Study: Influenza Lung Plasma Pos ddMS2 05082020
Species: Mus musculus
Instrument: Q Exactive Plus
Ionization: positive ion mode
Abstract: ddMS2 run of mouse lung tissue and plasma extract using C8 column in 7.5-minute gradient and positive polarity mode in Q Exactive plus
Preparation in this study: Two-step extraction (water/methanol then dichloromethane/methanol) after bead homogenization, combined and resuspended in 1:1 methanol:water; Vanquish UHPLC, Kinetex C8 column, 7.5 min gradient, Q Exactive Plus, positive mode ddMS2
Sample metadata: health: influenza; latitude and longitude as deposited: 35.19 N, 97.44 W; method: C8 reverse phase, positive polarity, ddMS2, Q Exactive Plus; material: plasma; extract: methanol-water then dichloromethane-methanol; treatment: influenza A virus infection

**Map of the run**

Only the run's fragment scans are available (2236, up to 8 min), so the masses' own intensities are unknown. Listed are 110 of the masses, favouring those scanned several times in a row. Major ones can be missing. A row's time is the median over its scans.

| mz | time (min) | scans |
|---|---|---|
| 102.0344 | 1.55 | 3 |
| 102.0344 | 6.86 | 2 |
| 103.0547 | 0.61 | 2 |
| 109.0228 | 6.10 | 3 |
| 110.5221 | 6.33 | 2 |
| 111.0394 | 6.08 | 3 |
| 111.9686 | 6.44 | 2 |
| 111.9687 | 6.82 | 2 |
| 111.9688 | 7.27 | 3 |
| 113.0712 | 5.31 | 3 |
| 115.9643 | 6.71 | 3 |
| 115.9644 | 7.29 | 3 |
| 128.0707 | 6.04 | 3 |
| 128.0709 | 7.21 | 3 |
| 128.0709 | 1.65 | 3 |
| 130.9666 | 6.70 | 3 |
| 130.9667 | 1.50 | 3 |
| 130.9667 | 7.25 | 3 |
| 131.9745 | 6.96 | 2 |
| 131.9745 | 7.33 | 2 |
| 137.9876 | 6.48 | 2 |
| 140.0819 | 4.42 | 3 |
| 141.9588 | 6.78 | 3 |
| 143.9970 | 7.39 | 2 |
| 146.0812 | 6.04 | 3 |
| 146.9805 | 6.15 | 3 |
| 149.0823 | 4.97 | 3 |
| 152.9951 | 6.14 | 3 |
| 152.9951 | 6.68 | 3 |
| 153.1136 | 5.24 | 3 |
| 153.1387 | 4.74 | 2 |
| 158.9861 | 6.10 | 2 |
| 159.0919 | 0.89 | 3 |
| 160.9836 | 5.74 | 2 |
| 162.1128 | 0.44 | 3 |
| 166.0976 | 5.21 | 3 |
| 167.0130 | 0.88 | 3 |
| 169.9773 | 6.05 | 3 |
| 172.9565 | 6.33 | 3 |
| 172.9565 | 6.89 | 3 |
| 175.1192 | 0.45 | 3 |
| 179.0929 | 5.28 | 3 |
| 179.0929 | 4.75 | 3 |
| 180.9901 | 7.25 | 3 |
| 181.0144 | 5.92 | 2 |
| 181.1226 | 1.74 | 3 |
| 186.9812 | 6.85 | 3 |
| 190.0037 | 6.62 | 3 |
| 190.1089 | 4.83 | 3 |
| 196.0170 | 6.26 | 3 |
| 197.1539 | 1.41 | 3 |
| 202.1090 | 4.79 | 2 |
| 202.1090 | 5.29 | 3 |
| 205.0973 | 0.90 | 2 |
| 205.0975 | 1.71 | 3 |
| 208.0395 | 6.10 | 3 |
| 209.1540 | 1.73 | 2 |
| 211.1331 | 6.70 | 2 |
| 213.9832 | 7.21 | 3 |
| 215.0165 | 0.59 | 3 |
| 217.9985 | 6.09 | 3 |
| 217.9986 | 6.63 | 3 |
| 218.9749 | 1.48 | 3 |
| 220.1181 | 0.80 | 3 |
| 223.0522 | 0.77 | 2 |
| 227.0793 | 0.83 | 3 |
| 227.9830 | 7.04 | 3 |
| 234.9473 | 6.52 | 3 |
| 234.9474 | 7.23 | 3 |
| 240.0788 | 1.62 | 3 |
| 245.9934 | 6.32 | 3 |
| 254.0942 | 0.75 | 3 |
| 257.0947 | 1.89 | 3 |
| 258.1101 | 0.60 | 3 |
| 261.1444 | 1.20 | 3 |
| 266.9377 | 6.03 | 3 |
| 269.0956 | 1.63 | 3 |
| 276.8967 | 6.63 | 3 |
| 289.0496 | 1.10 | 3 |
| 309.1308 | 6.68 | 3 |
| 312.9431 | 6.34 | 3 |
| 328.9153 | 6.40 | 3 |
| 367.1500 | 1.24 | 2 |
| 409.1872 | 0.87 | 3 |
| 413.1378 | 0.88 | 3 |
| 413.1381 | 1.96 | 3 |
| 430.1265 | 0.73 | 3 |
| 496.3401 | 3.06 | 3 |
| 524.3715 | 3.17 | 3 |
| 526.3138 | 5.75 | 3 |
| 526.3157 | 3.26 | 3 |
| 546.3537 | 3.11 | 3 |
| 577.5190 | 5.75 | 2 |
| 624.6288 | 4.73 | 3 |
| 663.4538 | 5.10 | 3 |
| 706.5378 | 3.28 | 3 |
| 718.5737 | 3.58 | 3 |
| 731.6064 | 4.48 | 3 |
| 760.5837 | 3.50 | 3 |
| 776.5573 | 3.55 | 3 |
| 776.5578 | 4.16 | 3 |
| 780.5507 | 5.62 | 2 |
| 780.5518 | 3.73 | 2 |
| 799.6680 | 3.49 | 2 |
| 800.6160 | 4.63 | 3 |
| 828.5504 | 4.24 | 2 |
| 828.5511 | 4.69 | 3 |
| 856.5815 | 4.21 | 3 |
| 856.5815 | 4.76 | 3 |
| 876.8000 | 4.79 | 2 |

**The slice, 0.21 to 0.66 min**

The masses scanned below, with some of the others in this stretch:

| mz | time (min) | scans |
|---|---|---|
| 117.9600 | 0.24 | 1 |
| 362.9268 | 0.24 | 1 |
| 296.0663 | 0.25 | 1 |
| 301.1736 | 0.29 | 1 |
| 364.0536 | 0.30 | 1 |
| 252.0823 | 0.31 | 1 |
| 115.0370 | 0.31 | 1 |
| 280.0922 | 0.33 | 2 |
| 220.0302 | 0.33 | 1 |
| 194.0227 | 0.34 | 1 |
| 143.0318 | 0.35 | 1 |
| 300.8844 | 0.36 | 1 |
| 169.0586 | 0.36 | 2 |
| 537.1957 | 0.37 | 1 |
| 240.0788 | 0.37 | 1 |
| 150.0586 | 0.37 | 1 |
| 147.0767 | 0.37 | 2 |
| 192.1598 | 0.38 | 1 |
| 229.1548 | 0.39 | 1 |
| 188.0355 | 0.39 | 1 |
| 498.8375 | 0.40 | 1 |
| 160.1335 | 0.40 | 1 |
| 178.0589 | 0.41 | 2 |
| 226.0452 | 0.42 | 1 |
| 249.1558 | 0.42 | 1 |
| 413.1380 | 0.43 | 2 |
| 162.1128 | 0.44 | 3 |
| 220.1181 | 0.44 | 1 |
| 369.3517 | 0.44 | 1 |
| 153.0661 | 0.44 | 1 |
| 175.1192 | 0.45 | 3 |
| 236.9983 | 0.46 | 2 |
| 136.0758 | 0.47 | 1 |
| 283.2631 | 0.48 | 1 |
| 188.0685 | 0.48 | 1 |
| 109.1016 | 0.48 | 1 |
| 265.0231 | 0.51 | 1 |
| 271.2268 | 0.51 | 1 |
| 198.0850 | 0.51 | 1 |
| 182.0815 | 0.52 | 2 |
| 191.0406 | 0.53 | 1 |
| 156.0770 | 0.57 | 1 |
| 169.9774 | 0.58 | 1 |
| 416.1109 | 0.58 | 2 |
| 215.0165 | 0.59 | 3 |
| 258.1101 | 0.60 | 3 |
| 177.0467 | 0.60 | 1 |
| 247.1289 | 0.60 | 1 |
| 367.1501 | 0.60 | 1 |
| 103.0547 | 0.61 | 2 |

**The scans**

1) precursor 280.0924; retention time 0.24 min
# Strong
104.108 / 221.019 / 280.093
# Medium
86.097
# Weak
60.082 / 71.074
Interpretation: C8H20NO6P, seen as [M+Na]+. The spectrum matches Glycero-3-phosphocholine, C[N+](C)(C)CCOP(=O)([O-])OCC(O)CO (MSI level 2).
Assigned peaks:
60.082 C3H10N+ protonated trimethylamine
86.097 C5H12N+
104.108 C5H14NO+ choline
221.019 C5H11NaO6P+ (piece *CCOP(=O)([O-])OCC(O)CO)
280.093 C8H20NNaO6P+ (precursor)

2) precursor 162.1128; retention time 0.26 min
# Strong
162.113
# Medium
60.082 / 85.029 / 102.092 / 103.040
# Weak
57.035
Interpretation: Ion formula C7H16NO3+; adduct and structure open. Confidence 1.00.
Assigned peaks:
60.082 C3H10N+
85.029 C4H5O2+
102.092 C5H12NO+ (loss of C2H4O2)
103.040 C4H7O3+ (loss of C3H9N)
162.113 C7H16NO3+ (precursor)

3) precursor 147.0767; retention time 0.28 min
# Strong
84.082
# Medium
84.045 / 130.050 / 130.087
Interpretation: Ion formula C5H11N2O3+; adduct and structure open.

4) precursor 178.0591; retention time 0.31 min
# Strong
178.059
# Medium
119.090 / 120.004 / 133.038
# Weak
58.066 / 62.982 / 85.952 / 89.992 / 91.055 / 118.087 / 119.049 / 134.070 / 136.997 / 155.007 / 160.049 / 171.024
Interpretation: Tentative composition C6H9N3NaO2+.

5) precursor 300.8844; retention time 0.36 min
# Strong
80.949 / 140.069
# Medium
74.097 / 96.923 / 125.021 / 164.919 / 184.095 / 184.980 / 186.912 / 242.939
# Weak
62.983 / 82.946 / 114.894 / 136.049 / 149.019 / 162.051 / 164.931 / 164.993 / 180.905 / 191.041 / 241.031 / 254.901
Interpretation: Likely inorganic or metal-containing ion. Confidence 0.80.

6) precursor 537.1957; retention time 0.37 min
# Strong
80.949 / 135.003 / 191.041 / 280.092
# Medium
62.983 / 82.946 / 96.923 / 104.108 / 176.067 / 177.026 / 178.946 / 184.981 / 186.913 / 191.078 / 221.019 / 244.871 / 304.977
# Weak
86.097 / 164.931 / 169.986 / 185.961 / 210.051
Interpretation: Appears at about the same time as scan 1, and the two masses fit one molecule, C8H20NO6P, as [M+Na]+ there and [2M+Na]+ here. So this ion is probably C16H40N2NaO12P2+.

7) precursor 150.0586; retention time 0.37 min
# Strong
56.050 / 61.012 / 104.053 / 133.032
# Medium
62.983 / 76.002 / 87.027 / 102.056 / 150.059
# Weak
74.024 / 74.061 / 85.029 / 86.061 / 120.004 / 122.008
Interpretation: Methionine, C5H11NO2S, [M+H]+, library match (level 2). SMILES C(CSC)C(N)C(=O)O.
Assigned peaks:
56.050 C3H6N+ (loss of C2H6O2S)
61.012 C2H5S+ (loss of C3H7NO2)
74.024 C2H4NO2+ (loss of C3H8S)
74.061 C3H8NO+ (loss of C2H4OS)
85.029 C4H5O2+
87.027 C4H7S+ (loss of CH5NO2)
102.056 C4H8NO2+ (loss of CH4S)
104.053 C4H10NS+ (loss of CH2O2)
133.032 C5H9O2S+ (loss of NH3)
150.059 C5H12NO2S+ (precursor)

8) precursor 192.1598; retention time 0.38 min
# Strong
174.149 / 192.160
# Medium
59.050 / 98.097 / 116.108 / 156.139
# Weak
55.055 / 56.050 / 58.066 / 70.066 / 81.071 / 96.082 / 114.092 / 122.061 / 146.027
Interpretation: Neutral formula C9H21NO3 ([M+H]+); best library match Triisopropanolamine, SMILES C(C)(O)CN(CC(C)O)CC(C)O. Regioisomers cannot be ruled out by MS2.
Assigned peaks:
59.050 C3H7O+
81.071 C6H9+
96.082 C6H10N+
98.097 C6H12N+
114.092 C6H12NO+
116.108 C6H14NO+ (loss of C3H8O2)
156.139 C9H18NO+ (loss of 2 H2O)
174.149 C9H20NO2+ (loss of H2O)
192.160 C9H22NO3+ (precursor)

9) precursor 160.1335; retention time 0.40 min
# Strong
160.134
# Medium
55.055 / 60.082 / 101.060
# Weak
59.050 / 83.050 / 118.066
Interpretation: Ion formula C8H18NO2+; adduct and structure open. Confidence 1.00.
Assigned peaks:
55.055 C4H7+
59.050 C3H7O+
60.082 C3H10N+
83.050 C5H7O+
101.060 C5H9O2+ (loss of C3H9N)
160.134 C8H18NO2+ (precursor)

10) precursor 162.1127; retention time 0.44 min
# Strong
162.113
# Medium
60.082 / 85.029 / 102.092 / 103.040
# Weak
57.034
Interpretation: Ion formula C7H16NO3+; adduct and structure open. Confidence 1.00.
Assigned peaks:
60.082 C3H10N+
85.029 C4H5O2+
102.092 C5H12NO+ (loss of C2H4O2)
103.040 C4H7O3+ (loss of C3H9N)
162.113 C7H16NO3+ (precursor)

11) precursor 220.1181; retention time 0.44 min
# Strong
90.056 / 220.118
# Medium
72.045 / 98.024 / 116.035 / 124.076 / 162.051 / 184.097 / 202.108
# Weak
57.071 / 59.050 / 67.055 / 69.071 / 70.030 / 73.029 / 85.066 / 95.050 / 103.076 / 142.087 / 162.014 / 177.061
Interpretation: [M+H]+ of pantothenic acid (C9H17NO5); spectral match. CC(C)(CO)C(O)C(=O)NCCC(=O)O.
Assigned peaks:
57.071 C4H9+
59.050 C3H7O+
67.055 C5H7+
69.071 C5H9+
70.030 C3H4NO+
72.045 C3H6NO+
73.029 C3H5O2+
85.066 C5H9O+
90.056 C3H8NO2+
95.050 C6H7O+
98.024 C4H4NO2+
103.076 C5H11O2+ (piece *C(O)C(C)(C)CO)
116.035 C4H6NO3+ (piece *C(=O)NCCC(=O)O)
124.076 C7H10NO+
142.087 C7H12NO2+ (loss of C2H6O3)
184.097 C9H14NO3+ (loss of 2 H2O)
202.108 C9H16NO4+ (loss of H2O)
220.118 C9H18NO5+ (precursor)

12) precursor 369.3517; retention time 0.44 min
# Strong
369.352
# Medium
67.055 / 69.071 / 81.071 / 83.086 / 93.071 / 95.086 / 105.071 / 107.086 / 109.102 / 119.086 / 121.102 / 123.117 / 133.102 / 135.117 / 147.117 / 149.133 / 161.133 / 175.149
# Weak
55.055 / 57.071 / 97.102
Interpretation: Ion formula C27H45+; adduct and structure open. Confidence 1.00.
Assigned peaks:
55.055 C4H7+
57.071 C4H9+
67.055 C5H7+
69.071 C5H9+
81.071 C6H9+
83.086 C6H11+
93.071 C7H9+
95.086 C7H11+
97.102 C7H13+
105.071 C8H9+
107.086 C8H11+
109.102 C8H13+
119.086 C9H11+
121.102 C9H13+
123.117 C9H15+
133.102 C10H13+
135.117 C10H15+
147.117 C11H15+
149.133 C11H17+
161.133 C12H17+
175.149 C13H19+
369.352 C27H45+ (precursor)

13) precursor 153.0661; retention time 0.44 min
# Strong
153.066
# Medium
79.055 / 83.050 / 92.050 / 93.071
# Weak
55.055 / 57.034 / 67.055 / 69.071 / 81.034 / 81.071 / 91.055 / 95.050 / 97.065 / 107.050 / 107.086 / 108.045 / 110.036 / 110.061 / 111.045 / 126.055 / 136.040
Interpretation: Ion formula C7H9N2O2+; adduct and structure open. Confidence 0.99.
Assigned peaks:
55.055 C4H7+ (loss of C3H2N2O2)
57.034 C3H5O+ (loss of C4H4N2O)
67.055 C5H7+ (loss of C2H2N2O2)
69.071 C5H9+ (loss of C2N2O2)
79.055 C6H7+ (loss of CH2N2O2)
81.034 C5H5O+ (loss of C2H4N2O)
81.071 C6H9+ (loss of CN2O2)
83.050 C5H7O+ (loss of C2H2N2O)
92.050 C6H6N+ (loss of CH3NO2)
95.050 C6H7O+ (loss of CH2N2O)
97.065 C6H9O+ (loss of CN2O)
108.045 C6H6NO+ (loss of CH3NO)
110.061 C6H8NO+ (loss of HNCO)
111.045 C6H7O2+ (loss of CH2N2)
126.055 C6H8NO2+ (loss of HCN)
136.040 C7H6NO2+ (loss of NH3)
153.066 C7H9N2O2+ (precursor)

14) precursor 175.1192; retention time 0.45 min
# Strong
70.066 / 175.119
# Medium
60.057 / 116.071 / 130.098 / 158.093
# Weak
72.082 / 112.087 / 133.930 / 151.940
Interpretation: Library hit: Arginine; C6H14N4O2; [M+H]+; N=C(N)NCCCC(N)C(=O)O.
Assigned peaks:
70.066 C4H8N+
72.082 C4H10N+
112.087 C5H10N3+ (loss of CH5NO2)
116.071 C5H10NO2+ (piece *CCCC(N)C(=O)O)
130.098 C5H12N3O+ (loss of CH3NO)
158.093 C6H12N3O2+ (loss of NH3)
175.119 C6H15N4O2+ (precursor)

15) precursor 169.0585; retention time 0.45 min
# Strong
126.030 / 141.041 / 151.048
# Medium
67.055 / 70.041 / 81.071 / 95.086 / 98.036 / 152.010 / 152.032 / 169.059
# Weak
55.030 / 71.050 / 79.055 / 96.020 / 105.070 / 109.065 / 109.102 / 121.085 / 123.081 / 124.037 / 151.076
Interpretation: C5H10N2NaO3+; most likely C5H10N2O3 as [M+Na]+. No structure assigned. Confidence 0.97.
Assigned peaks:
55.030 C2H3N2+
67.055 C5H7+
71.050 C4H7O+ (loss of CH3N2NaO2)
124.037 C4H7NNaO2+ (loss of CH3NO)
151.048 C5H8N2NaO2+ (loss of H2O)
152.032 C5H7NNaO3+ (loss of NH3)
169.059 C5H10N2NaO3+ (precursor)
Chance of each structure for C5H10N2O3 [M+Na]+:
Glutamine, NC(=O)CCC(N)C(=O)O (0.43)
none of these (0.57)

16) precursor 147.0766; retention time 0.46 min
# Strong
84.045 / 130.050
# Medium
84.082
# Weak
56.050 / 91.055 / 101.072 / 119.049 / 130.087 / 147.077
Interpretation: Appears at about the same time as scan 15, and the two masses fit one molecule, C5H10N2O3, as [M+Na]+ there and [M+H]+ here. Glutamine, C5H10N2O3, [M+H]+, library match (level 2). SMILES N=C(O)CCC(N)C(=O)O Stereochemistry is not determined.
Assigned peaks:
56.050 C3H6N+ (loss of C2H5NO3)
84.045 C4H6NO+ (loss of CH5NO2)
101.072 C4H9N2O+ (loss of CH2O2)
130.050 C5H8NO3+ (loss of NH3)
147.077 C5H11N2O3+ (precursor)

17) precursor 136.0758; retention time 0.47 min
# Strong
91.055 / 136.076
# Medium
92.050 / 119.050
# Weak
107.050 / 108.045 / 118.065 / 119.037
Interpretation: Ion formula C8H10NO+; adduct and structure open. Possibly formed in the source. Confidence 1.00.
Assigned peaks:
91.055 C7H7+ (loss of CH3NO)
92.050 C6H6N+ (loss of C2H4O)
107.050 C7H7O+ (loss of CH3N)
108.045 C6H6NO+ (loss of C2H4)
118.065 C8H8N+ (loss of H2O)
119.050 C8H7O+ (loss of NH3)
136.076 C8H10NO+ (precursor)

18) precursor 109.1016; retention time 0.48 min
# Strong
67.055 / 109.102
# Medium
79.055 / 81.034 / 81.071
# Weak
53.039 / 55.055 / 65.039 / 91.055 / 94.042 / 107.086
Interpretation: Ion formula C8H13+; adduct and structure open. Confidence 1.00.
Assigned peaks:
53.039 C4H5+ (loss of C4H8)
55.055 C4H7+ (loss of C4H6)
67.055 C5H7+ (loss of C3H6)
79.055 C6H7+ (loss of C2H6)
81.071 C6H9+ (loss of C2H4)
109.102 C8H13+ (precursor)

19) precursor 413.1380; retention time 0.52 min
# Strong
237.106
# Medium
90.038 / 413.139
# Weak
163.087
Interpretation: C18H25N2O7S+; most likely C18H24N2O7S as [M+H]+. No structure assigned. Confidence 0.78.
Assigned peaks:
90.038 C3H8NS+
237.106 C12H17N2OS+
413.139 C18H25N2O7S+ (precursor)
Chance of each structure for C18H24N2O7S [M+H]+:
Cc1cc(OC2OC(C(=O)O)C(O)C(O)C2O)cc(C)c1NC1=NCCCS1 (0.28)
Cc1ccc(OC2OC(C(=O)O)C(O)C(O)C2O)c(C)c1NC1=NCCCS1 (0.26)
none of these (0.46)

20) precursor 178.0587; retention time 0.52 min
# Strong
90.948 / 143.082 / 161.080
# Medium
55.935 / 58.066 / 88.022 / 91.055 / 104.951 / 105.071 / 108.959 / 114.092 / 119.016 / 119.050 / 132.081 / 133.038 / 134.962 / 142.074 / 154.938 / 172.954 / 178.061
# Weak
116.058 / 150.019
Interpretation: Ion formula C6H9N3NaO2+; adduct and structure open. This ion alone may not settle the call. Much of the strong signal is not assigned to this ion.

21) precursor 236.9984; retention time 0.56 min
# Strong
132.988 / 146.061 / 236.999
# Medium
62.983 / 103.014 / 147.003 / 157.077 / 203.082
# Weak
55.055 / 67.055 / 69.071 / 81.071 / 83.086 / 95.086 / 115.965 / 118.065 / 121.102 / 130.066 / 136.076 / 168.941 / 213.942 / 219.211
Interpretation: No formula scored well. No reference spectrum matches.

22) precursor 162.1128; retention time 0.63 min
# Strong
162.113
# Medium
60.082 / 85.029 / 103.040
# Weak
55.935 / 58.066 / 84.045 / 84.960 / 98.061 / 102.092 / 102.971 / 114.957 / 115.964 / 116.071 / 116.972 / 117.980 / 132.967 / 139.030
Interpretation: Ion formula C7H16NO3+; adduct and structure open. Confidence 1.00. Likely class: Organonitrogen compounds.
Assigned peaks:
60.082 C3H10N+
85.029 C4H5O2+
102.092 C5H12NO+ (loss of C2H4O2)
103.040 C4H7O3+ (loss of C3H9N)
162.113 C7H16NO3+ (precursor)

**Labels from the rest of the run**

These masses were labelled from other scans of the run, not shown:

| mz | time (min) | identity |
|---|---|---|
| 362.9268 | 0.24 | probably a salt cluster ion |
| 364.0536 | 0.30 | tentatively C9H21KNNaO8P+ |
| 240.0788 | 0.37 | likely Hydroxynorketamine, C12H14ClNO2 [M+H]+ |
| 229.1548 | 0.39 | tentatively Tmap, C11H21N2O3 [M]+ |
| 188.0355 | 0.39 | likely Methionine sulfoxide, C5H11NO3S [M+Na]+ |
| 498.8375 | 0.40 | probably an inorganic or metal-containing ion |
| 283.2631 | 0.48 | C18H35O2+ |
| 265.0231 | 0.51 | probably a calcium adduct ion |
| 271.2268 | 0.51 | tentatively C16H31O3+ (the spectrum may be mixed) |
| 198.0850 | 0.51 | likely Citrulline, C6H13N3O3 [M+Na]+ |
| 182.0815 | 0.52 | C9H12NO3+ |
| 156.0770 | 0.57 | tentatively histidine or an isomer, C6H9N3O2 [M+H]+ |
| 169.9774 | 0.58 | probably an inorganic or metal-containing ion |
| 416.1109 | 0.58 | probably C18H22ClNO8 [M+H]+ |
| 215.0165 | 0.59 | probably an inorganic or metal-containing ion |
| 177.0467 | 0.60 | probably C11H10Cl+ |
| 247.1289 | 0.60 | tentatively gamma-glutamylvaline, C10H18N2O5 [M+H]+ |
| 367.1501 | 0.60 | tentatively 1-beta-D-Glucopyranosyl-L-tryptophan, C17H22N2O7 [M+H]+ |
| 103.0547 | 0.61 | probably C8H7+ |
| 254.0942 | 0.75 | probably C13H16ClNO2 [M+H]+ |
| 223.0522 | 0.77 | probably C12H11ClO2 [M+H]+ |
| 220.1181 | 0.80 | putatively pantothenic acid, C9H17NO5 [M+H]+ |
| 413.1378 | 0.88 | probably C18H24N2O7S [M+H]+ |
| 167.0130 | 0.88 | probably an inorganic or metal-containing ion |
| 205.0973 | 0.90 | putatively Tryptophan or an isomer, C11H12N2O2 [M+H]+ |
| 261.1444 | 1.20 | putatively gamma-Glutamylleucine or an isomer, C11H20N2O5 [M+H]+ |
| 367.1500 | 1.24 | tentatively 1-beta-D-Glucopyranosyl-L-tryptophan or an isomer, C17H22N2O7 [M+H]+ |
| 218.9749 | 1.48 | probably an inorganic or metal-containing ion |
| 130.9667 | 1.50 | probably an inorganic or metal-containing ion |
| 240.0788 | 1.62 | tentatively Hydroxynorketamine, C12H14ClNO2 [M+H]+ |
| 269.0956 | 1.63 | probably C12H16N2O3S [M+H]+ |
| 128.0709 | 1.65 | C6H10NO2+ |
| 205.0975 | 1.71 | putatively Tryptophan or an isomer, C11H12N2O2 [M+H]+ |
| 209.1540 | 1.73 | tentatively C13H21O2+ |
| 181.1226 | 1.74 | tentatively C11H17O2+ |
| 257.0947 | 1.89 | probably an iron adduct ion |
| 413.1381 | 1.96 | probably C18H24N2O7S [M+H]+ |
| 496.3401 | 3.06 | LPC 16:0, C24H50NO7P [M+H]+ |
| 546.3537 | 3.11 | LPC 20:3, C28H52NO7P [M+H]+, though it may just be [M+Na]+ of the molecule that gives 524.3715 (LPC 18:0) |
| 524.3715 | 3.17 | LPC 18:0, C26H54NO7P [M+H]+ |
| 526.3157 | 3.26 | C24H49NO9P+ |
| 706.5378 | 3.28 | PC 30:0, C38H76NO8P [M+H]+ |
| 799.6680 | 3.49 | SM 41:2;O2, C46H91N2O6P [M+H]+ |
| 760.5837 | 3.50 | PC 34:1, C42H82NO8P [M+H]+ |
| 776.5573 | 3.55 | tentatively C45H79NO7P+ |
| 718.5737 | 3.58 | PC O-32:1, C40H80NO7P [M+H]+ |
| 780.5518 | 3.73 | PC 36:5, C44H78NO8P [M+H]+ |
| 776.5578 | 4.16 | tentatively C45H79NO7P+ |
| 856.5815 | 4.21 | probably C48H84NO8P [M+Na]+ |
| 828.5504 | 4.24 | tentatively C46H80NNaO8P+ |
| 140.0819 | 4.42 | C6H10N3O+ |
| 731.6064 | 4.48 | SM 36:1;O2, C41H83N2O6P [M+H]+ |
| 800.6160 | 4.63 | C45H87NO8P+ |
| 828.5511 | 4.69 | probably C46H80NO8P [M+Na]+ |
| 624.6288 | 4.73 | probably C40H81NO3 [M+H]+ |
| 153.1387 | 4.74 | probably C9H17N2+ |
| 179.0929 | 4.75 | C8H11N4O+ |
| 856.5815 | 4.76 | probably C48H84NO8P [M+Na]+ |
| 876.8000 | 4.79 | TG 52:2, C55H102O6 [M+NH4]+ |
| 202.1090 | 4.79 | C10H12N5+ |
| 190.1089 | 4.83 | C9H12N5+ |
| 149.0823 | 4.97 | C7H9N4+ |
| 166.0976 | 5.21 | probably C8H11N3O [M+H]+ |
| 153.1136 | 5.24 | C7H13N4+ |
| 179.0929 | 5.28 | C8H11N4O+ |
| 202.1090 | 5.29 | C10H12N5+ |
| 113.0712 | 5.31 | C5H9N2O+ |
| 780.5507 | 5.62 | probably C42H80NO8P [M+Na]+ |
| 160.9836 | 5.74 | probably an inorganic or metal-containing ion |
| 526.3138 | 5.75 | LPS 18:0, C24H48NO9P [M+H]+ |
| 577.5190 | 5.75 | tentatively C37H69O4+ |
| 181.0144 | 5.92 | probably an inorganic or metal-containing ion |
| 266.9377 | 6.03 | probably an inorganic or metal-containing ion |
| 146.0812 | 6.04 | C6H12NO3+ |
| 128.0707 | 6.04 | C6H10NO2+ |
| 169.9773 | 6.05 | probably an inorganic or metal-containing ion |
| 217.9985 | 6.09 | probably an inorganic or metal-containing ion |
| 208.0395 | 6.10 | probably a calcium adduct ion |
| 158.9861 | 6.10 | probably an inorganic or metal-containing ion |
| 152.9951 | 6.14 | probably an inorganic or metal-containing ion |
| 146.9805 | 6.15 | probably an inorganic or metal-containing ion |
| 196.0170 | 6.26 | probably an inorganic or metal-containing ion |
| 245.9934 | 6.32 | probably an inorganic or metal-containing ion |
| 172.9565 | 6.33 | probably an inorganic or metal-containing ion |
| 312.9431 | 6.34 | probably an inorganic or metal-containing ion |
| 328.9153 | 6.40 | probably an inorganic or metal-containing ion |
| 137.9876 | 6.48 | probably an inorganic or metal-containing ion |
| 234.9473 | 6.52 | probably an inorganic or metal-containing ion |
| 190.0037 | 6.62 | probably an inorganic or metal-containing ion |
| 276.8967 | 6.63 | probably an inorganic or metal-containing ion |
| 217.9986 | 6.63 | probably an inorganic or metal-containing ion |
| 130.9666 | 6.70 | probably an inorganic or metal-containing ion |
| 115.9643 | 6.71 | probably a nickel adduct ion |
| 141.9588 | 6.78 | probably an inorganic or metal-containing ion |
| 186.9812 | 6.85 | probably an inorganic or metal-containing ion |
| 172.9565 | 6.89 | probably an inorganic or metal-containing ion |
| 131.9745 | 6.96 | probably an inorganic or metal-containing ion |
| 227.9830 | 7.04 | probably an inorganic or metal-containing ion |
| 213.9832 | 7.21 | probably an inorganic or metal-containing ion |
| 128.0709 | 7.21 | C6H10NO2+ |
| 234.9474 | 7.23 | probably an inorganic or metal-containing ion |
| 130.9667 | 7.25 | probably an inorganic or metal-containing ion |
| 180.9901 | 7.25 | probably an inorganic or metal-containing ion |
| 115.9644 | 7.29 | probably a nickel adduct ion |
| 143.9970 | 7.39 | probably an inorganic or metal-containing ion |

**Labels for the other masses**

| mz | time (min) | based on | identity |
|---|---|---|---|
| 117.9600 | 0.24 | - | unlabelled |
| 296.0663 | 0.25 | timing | probably [M+K]+ of the molecule that gives 280.0922 (putatively Glycero-3-phosphocholine) |
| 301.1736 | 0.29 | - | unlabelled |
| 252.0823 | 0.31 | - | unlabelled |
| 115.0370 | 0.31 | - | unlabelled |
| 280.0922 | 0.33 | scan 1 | putatively Glycero-3-phosphocholine, C8H20NO6P [M+Na]+ |
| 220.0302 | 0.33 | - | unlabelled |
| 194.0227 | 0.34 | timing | probably [M+2Na-H]+ of the molecule that gives 150.0586 (putatively Methionine) |
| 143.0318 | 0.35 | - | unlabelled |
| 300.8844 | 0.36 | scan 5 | probably an inorganic or metal-containing ion |
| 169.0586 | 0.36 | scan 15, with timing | probably [M+Na]+ of the molecule that gives 147.0767 (putatively Glutamine) |
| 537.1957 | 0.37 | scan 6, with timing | probably [2M+Na]+ of the molecule that gives 280.0922 (putatively Glycero-3-phosphocholine) |
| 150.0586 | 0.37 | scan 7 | putatively Methionine, C5H11NO2S [M+H]+ |
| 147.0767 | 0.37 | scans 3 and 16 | putatively Glutamine, C5H10N2O3 [M+H]+ |
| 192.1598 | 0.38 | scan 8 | putatively Triisopropanolamine, C9H21NO3 [M+H]+, usually a lab contaminant |
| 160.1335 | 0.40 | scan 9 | C8H18NO2+ |
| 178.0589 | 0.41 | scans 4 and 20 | tentatively C6H9N3NaO2+ |
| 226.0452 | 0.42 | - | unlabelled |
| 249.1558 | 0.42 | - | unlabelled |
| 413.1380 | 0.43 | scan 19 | probably C18H24N2O7S [M+H]+ |
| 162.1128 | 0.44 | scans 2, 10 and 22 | C7H16NO3+ |
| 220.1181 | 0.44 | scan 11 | putatively pantothenic acid, C9H17NO5 [M+H]+ |
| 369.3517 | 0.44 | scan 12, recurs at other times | C27H45+ (perhaps background, or a peak's tail) |
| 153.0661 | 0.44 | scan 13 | C7H9N2O2+ |
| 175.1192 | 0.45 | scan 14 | putatively Arginine, C6H14N4O2 [M+H]+ |
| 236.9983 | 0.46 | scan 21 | unlabelled |
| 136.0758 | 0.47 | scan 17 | C8H10NO+ |
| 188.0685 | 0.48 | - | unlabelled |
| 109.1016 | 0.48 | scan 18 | C8H13+ |
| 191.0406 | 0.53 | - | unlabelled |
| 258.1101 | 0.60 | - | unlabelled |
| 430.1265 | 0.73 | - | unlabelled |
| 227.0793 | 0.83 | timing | probably [M+Na]+ of the molecule that gives 205.0973 (putatively Tryptophan or an isomer) |
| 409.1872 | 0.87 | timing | probably [2M+H]+ of the molecule that gives 205.0973 (putatively Tryptophan or an isomer) |
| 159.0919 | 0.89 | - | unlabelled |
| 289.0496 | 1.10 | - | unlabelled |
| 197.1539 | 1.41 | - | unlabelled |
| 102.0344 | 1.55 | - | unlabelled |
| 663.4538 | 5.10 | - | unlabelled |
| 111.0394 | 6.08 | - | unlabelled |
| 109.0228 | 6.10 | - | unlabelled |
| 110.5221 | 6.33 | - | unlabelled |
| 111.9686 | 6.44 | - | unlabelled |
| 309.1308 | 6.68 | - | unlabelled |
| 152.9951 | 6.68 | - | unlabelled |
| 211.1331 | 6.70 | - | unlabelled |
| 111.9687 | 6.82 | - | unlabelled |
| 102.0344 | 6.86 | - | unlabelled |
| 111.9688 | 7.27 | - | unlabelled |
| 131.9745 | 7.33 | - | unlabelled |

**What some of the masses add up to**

- At 0.33 min, 3 masses probably come from one molecule, putatively Glycero-3-phosphocholine (C8H20NO6P): 280.0922 [M+Na]+, 296.0663 [M+K]+ and 537.1957 [2M+Na]+.
- At 0.37 min, 2 masses probably come from one molecule, putatively Methionine (C5H11NO2S): 150.0586 [M+H]+ and 194.0227 [M+2Na-H]+.
- At 0.37 min, 2 masses probably come from one molecule, putatively Glutamine (C5H10N2O3): 147.0767 [M+H]+ and 169.0586 [M+Na]+.
- At 0.90 min, 3 masses probably come from one molecule, putatively Tryptophan or an isomer (C11H12N2O2): 205.0973 [M+H]+, 227.0793 [M+Na]+ and 409.1872 [2M+H]+.